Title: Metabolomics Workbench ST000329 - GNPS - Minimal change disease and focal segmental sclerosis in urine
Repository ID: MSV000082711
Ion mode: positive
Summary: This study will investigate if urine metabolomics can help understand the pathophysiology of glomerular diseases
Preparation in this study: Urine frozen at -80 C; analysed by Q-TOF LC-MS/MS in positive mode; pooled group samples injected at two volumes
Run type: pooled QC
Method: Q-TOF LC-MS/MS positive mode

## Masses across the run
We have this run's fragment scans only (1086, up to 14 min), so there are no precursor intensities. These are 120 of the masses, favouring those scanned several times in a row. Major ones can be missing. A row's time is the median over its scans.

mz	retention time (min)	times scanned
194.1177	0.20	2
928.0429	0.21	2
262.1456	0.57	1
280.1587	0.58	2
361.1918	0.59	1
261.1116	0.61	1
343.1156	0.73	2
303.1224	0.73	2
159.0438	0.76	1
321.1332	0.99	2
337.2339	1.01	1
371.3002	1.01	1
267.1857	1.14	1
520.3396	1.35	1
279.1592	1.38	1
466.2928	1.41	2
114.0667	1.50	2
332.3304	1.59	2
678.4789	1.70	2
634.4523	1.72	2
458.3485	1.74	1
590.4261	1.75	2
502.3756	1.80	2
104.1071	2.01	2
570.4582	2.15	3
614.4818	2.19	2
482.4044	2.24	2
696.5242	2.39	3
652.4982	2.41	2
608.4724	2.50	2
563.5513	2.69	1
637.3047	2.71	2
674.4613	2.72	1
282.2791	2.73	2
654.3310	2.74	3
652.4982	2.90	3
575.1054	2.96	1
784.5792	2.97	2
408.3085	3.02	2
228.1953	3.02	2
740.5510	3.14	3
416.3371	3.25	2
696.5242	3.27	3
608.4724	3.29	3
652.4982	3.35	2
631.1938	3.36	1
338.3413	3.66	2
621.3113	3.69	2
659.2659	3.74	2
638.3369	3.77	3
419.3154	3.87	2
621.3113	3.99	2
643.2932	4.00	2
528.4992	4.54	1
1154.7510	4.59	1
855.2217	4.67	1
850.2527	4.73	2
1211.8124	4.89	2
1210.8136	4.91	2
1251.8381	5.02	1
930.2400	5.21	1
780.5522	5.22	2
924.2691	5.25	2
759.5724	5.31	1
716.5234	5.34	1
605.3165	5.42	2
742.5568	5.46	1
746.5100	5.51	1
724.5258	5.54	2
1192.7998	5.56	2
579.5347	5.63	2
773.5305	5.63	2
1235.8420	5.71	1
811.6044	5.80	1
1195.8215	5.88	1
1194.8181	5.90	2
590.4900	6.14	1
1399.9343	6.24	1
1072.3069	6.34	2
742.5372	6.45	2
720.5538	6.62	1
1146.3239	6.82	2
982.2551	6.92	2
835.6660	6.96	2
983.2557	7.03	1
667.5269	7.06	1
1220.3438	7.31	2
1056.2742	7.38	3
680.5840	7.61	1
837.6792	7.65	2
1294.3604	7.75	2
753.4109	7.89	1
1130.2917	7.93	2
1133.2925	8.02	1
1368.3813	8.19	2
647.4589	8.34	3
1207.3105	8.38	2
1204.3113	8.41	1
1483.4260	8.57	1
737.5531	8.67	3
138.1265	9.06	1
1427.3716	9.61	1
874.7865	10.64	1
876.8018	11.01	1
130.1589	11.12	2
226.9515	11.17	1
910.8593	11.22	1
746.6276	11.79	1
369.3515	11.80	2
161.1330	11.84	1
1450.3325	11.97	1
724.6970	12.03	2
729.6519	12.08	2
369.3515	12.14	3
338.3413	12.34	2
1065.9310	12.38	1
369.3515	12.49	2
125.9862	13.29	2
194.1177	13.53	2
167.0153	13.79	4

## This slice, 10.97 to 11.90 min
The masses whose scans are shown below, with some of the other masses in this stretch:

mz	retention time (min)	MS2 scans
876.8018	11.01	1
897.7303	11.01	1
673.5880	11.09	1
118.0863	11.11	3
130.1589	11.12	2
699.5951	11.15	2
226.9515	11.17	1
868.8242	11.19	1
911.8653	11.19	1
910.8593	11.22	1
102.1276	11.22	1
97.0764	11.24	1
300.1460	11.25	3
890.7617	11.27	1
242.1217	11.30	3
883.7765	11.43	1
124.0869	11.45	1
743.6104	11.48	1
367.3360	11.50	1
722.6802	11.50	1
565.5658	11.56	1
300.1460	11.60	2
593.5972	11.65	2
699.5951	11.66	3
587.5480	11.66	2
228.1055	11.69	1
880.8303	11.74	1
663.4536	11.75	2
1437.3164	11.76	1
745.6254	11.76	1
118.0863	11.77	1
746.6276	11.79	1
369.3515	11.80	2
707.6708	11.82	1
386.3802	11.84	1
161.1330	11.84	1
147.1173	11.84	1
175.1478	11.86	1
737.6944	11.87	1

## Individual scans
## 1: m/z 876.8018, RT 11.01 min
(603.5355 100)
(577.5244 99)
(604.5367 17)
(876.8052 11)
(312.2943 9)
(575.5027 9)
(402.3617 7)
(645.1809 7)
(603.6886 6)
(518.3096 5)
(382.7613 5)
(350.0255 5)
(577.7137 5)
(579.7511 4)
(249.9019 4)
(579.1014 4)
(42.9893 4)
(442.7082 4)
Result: C55H106NO6+; most likely C55H102O6 as [M+NH4]+. No structure assigned.

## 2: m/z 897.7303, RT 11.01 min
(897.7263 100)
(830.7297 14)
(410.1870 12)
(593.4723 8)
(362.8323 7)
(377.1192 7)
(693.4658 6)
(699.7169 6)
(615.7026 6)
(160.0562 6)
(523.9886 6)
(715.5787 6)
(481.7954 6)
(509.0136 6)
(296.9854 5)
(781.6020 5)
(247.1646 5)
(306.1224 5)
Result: Elutes with scan 1, and together they fit one molecule, C55H102O6, as [M+NH4]+ there and [M+K]+ here. That would make the ion C55H102KO6+.

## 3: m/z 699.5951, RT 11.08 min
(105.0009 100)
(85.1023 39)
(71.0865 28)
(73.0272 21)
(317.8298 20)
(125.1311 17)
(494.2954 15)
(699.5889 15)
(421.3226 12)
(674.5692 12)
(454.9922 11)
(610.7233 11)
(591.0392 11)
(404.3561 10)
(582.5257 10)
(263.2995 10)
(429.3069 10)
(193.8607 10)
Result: Unassigned.

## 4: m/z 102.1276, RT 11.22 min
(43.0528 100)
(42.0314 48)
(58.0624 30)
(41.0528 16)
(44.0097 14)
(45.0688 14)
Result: Ion formula probably C6H16N+. This spectrum alone may not be enough to confirm it.

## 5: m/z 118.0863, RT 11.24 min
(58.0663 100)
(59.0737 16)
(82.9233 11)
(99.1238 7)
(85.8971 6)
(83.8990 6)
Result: Composition C5H12NO2+; not identified further.

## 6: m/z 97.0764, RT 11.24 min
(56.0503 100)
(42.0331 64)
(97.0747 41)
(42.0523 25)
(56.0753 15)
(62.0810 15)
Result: Ion formula probably C5H9N2+.

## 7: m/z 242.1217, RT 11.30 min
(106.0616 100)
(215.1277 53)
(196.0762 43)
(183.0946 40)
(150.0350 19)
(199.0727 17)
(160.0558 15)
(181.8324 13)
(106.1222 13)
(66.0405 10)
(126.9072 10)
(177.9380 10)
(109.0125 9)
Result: Ion formula probably C12H20NO2S+. This spectrum alone may not be enough to confirm it. Much of the strong signal is not assigned to this ion.

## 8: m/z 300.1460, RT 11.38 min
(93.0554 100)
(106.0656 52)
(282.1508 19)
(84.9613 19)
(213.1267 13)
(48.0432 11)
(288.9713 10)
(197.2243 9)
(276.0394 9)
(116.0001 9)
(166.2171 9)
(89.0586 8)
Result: No confident match or formula.

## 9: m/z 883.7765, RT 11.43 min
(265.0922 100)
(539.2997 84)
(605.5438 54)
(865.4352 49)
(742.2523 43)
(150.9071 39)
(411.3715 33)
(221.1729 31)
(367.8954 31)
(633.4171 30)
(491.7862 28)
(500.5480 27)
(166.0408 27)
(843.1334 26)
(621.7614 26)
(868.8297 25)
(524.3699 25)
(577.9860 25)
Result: Ion formula probably C57H103O6+.

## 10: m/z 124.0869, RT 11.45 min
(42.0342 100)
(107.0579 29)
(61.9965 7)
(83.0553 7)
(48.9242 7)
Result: C6H10N3+; most likely C6H9N3 as [M+H]+. No structure assigned.
Fragment ions: 42.0342 = C2H4N+

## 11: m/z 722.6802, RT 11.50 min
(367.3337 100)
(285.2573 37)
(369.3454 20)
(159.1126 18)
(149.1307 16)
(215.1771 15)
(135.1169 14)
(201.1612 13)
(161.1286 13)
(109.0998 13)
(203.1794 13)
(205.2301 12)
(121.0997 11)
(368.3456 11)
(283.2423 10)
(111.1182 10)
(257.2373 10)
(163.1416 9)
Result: C49H88NO2+; most likely C49H84O2 as [M+NH4]+. No structure assigned. Likely class: Steroids and steroid derivatives.
Fragment ions: 367.3337 = C27H43+; 285.2573 = C21H33+; 283.2423 = C21H31+; 203.1794 = C15H23+; 135.1169 = C10H15+; 109.0998 = C8H13+
Candidates for C49H84O2 [M+NH4]+, with the chance of each: 0.08 CCCCCCCCCCCC=CCCCCCCCC(=O)OC1CCC2(C)C(=CCC3C2CCC2(C)C(C(C)C=CC(C)C(C)C)CCC32)C1; 0.04 CCCCCCCCCC=CC=CCCCCCCCC(=O)OC1CCC2(C)C(=CCC3C2CCC2(C)C(C(C)CCC(C)C(C)C)CCC32)C1; 0.03 CCCCCC=CCC=CCCCCCCCCCC(=O)OC1CCC2(C)C(=CCC3C2CCC2(C)C(C(C)CCC(CC)C(C)C)CCC32)C1; 0.85 not listed

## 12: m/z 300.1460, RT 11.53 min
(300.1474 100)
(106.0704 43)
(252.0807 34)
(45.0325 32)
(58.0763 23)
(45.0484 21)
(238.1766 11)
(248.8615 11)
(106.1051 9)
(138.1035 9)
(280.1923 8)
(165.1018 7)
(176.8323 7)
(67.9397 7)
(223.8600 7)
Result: No confident match or formula.

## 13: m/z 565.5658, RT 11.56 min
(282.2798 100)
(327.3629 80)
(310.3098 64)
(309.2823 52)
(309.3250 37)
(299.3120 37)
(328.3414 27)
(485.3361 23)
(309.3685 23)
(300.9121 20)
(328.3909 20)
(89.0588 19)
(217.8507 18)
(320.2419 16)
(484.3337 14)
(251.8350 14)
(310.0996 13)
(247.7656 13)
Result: Ion formula probably C36H73N2O2+. This scan alone may not settle the call. Much of the strong signal is not assigned to this ion.

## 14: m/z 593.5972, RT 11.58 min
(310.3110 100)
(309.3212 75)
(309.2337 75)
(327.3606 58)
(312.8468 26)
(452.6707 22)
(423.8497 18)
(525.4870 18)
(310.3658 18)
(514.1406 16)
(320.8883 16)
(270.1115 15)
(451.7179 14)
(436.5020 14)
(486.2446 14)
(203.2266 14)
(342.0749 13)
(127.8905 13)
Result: [M+H]+ of C38H76N2O2; a weak lead is CCCCCCCCCCCCCCCCCC(=O)NCCNC(=O)CCCCCCCCCCCCCCCCC or something close to it. Much of the strong signal is not assigned to this ion.

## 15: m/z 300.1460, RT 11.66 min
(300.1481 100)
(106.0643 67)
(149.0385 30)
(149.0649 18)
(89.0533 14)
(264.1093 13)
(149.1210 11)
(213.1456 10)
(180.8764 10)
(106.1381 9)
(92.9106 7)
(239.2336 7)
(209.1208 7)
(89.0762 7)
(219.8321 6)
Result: Ranked ion formulas (unconfirmed): C14H23ClN3O2+ 0.12.

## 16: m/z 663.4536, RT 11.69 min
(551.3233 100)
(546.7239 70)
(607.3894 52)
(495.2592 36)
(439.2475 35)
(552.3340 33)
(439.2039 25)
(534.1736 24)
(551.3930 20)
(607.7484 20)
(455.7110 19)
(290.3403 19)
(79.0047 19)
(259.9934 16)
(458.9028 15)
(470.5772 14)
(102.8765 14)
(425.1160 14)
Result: [M+H]+ of C42H63O4P; a weak lead is Tris(2,4-di-tert-butylphenyl)phosphate, CC(C)(C)c1ccc(OP(=O)(Oc2ccc(C(C)(C)C)cc2C(C)(C)C)Oc2ccc(C(C)(C)C)cc2C(C)(C)C)c(C(C)(C)C)c1 or something close to it. Much of the strong signal is not assigned to this ion.

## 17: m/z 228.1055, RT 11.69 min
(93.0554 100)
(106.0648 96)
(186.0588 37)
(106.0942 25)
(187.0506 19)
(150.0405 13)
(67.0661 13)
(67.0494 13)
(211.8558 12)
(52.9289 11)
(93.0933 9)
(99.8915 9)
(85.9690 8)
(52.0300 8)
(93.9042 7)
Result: Ion formula probably C11H18NO2S+. This spectrum alone may not be enough to confirm it. Much of the strong signal is not assigned to this ion.

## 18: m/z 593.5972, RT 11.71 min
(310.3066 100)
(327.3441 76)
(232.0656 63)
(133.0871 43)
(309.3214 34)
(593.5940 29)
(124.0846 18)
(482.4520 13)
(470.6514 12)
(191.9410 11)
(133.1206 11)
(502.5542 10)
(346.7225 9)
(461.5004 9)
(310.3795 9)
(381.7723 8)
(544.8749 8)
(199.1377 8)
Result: Ion formula probably C38H77N2O2+. Much of the strong signal is not assigned to this ion.

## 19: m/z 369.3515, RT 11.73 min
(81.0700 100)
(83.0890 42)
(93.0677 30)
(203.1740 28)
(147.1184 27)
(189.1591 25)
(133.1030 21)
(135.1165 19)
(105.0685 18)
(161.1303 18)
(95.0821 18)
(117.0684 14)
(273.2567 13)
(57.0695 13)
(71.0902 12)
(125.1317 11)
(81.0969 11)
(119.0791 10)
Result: Composition C27H45+; not identified further. Much of the strong signal is not assigned to this ion.

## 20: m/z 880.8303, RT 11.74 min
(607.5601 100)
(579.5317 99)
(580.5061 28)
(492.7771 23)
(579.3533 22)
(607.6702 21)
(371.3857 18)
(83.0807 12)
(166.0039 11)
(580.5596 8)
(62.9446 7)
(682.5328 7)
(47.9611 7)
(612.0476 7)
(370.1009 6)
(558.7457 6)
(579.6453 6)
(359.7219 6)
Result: triacylglycerol; TG 52:0; C55H106O6; [M+NH4]+.
Fragment ions: 607.6702 = C42H87O+; 607.5601 = C39H75O4+; 579.5317 = C37H71O4+; 371.3857 = C24H51O2+

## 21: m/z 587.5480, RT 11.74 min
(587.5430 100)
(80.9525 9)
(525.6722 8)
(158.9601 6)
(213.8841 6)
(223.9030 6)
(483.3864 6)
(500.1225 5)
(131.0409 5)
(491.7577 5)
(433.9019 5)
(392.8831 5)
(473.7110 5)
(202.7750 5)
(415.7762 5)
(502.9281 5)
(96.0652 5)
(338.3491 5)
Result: Reads as inorganic or metal-containing ion.

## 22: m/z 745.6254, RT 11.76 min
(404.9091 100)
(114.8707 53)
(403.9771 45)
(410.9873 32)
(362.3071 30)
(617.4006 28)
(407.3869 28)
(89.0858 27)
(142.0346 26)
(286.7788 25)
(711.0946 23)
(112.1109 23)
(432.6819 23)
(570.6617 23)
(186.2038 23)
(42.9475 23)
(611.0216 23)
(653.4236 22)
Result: Ion formula probably C49H86KO2+. Another ion of the same compound would help confirm this. Much of the strong signal is not assigned to this ion.

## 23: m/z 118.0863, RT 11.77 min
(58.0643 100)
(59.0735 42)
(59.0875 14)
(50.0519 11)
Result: Composition C5H12NO2+; not identified further.
Fragment ions: 58.0643 = C3H8N+

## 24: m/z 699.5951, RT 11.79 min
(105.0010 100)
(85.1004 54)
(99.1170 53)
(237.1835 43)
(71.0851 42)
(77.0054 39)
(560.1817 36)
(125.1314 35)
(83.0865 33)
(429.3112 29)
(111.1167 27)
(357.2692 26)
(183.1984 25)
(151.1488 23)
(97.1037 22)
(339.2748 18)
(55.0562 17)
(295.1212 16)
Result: Ion formula probably C42H83O5S+. This scan alone may not settle the call.
Fragment ions: 237.1835 = C15H25O2+; 125.1314 = C9H17+; 111.1167 = C8H15+; 105.0010 = C3H5O2S+; 99.1170 = C7H15+; 85.1004 = C6H13+; 77.0054 = C2H5OS+; 71.0851 = C5H11+
Candidates for C42H82O5S [M+H]+, with the chance of each: 0.24 octadecyl 3-(3-octadecoxy-3-oxopropyl)sulfinylpropanoate, CCCCCCCCCCCCCCCCCCOC(=O)CCS(=O)CCC(=O)OCCCCCCCCCCCCCCCCCC; 0.76 not listed

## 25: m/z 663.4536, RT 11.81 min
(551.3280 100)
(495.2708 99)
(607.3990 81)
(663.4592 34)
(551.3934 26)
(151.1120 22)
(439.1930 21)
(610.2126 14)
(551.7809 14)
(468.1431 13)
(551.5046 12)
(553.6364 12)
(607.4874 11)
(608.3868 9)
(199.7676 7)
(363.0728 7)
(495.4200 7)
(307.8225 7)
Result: [M+H]+ of C42H63O4P; a weak lead is Tris(2,4-di-tert-butylphenyl)phosphate, CC(C)(C)c1ccc(OP(=O)(Oc2ccc(C(C)(C)C)cc2C(C)(C)C)Oc2ccc(C(C)(C)C)cc2C(C)(C)C)c(C(C)(C)C)c1 or something close to it. Much of the strong signal is not assigned to this ion.

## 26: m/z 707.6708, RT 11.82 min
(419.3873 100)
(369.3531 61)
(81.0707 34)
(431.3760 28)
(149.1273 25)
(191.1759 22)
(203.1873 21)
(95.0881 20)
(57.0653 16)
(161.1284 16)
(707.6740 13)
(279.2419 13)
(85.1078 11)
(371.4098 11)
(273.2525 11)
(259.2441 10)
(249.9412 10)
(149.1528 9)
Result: Probably CE 22:1, C49H86O2, as [M+H]+.

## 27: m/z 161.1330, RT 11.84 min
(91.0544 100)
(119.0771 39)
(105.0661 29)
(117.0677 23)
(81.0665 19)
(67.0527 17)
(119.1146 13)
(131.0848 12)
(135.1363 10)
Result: Composition C12H17+; not identified further. Much of the strong signal is not assigned to this ion.

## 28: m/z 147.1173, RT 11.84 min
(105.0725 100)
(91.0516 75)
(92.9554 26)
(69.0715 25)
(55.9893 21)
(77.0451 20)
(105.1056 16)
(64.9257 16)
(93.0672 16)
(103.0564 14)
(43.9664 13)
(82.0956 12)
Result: Ion formula probably C11H15+. This scan alone may not settle the call. Much of the strong signal is not assigned to this ion.

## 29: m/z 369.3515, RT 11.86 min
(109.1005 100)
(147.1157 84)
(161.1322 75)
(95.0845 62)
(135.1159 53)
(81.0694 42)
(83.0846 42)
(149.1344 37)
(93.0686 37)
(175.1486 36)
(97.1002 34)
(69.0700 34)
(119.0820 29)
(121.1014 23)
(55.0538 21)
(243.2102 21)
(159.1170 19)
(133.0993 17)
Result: Composition C27H45+; not identified further. Likely class: Steroids and steroid derivatives.
Fragment ions: 243.2102 = C18H27+; 161.1322 = C12H17+; 159.1170 = C12H15+; 147.1157 = C11H15+; 135.1159 = C10H15+; 121.1014 = C9H13+; 109.1005 = C8H13+; 97.1002 = C7H13+; 95.0845 = C7H11+; 93.0686 = C7H9+; 83.0846 = C6H11+; 81.0694 = C6H9+; 69.0700 = C5H9+; 55.0538 = C4H7+

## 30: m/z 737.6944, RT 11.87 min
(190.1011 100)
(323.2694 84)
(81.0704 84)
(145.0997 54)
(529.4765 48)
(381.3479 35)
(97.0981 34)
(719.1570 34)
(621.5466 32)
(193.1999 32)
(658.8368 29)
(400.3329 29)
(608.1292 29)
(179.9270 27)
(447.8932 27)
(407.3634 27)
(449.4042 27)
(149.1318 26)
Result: No confident match or formula.

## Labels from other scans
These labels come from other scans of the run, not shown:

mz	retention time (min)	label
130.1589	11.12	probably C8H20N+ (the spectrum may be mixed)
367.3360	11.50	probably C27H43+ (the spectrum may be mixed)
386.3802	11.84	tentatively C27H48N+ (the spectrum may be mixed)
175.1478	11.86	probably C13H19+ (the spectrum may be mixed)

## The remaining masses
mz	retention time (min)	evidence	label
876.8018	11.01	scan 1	probably C55H102O6 [M+NH4]+
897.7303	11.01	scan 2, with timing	probably [M+K]+ of the molecule that gives 876.8018 (C55H102O6)
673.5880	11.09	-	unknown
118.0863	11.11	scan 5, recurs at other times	probably C5H12NO2+ (perhaps background, or a peak's tail)
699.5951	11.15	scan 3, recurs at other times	unknown (perhaps background, or a peak's tail)
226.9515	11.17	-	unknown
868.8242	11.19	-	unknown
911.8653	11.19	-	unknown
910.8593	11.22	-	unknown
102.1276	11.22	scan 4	tentatively C6H16N+
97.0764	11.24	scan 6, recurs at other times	tentatively C5H9N2+ (perhaps background, or a peak's tail)
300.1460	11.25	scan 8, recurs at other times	unknown (perhaps background, or a peak's tail)
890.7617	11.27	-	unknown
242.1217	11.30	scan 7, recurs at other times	tentatively C12H20NO2S+ (the spectrum may be mixed) (perhaps background, or a peak's tail)
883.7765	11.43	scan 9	tentatively C57H103O6+
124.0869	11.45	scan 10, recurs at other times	probably C6H9N3 [M+H]+ (perhaps background, or a peak's tail)
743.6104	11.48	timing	probably [M+K]+ of the molecule that gives 722.6802 (C49H84O2)
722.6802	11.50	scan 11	probably C49H84O2 [M+NH4]+
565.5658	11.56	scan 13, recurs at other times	tentatively C36H73N2O2+ (the spectrum may be mixed) (perhaps background, or a peak's tail)
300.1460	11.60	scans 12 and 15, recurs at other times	unknown (perhaps background, or a peak's tail)
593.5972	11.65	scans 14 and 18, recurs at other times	tentatively CCCCCCCCCCCCCCCCCC(=O)NCCNC(=O)CCCCCCCCCCCCCCCCC or an isomer, C38H76N2O2 [M+H]+ (the spectrum may be mixed), usually a lab contaminant (perhaps background, or a peak's tail)
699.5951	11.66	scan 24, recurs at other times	tentatively C42H83O5S+ (perhaps background, or a peak's tail)
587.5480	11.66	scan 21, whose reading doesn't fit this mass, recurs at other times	unknown (perhaps background, or a peak's tail)
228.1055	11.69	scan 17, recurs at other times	tentatively C11H18NO2S+ (the spectrum may be mixed) (perhaps background, or a peak's tail)
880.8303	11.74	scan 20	TG 52:0, C55H106O6 [M+NH4]+
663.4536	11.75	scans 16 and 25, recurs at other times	tentatively Tris(2,4-di-tert-butylphenyl)phosphate or an isomer, C42H63O4P [M+H]+ (the spectrum may be mixed), usually a lab contaminant (perhaps background, or a peak's tail)
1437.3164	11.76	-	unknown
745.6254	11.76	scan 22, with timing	probably [M+K]+ of the molecule that gives 707.6708 (likely CE 22:1)
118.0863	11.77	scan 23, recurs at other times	C5H12NO2+ (perhaps background, or a peak's tail)
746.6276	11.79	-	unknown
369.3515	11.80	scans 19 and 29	probably C27H45+ (the spectrum may be mixed)
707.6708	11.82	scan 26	likely CE 22:1, C49H86O2 [M+H]+
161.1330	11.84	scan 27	probably C12H17+ (the spectrum may be mixed)
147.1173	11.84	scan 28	tentatively C11H15+ (the spectrum may be mixed)
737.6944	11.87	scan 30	unknown

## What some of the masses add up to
- At 11.01 min, 2 masses probably come from one molecule, C55H102O6: 876.8018 [M+NH4]+ and 897.7303 [M+K]+.
- At 11.50 min, 2 masses probably come from one molecule, C49H84O2: 722.6802 [M+NH4]+ and 743.6104 [M+K]+.
- At 11.82 min, 2 masses probably come from one molecule, likely CE 22:1 (C49H86O2): 707.6708 [M+H]+ and 745.6254 [M+K]+.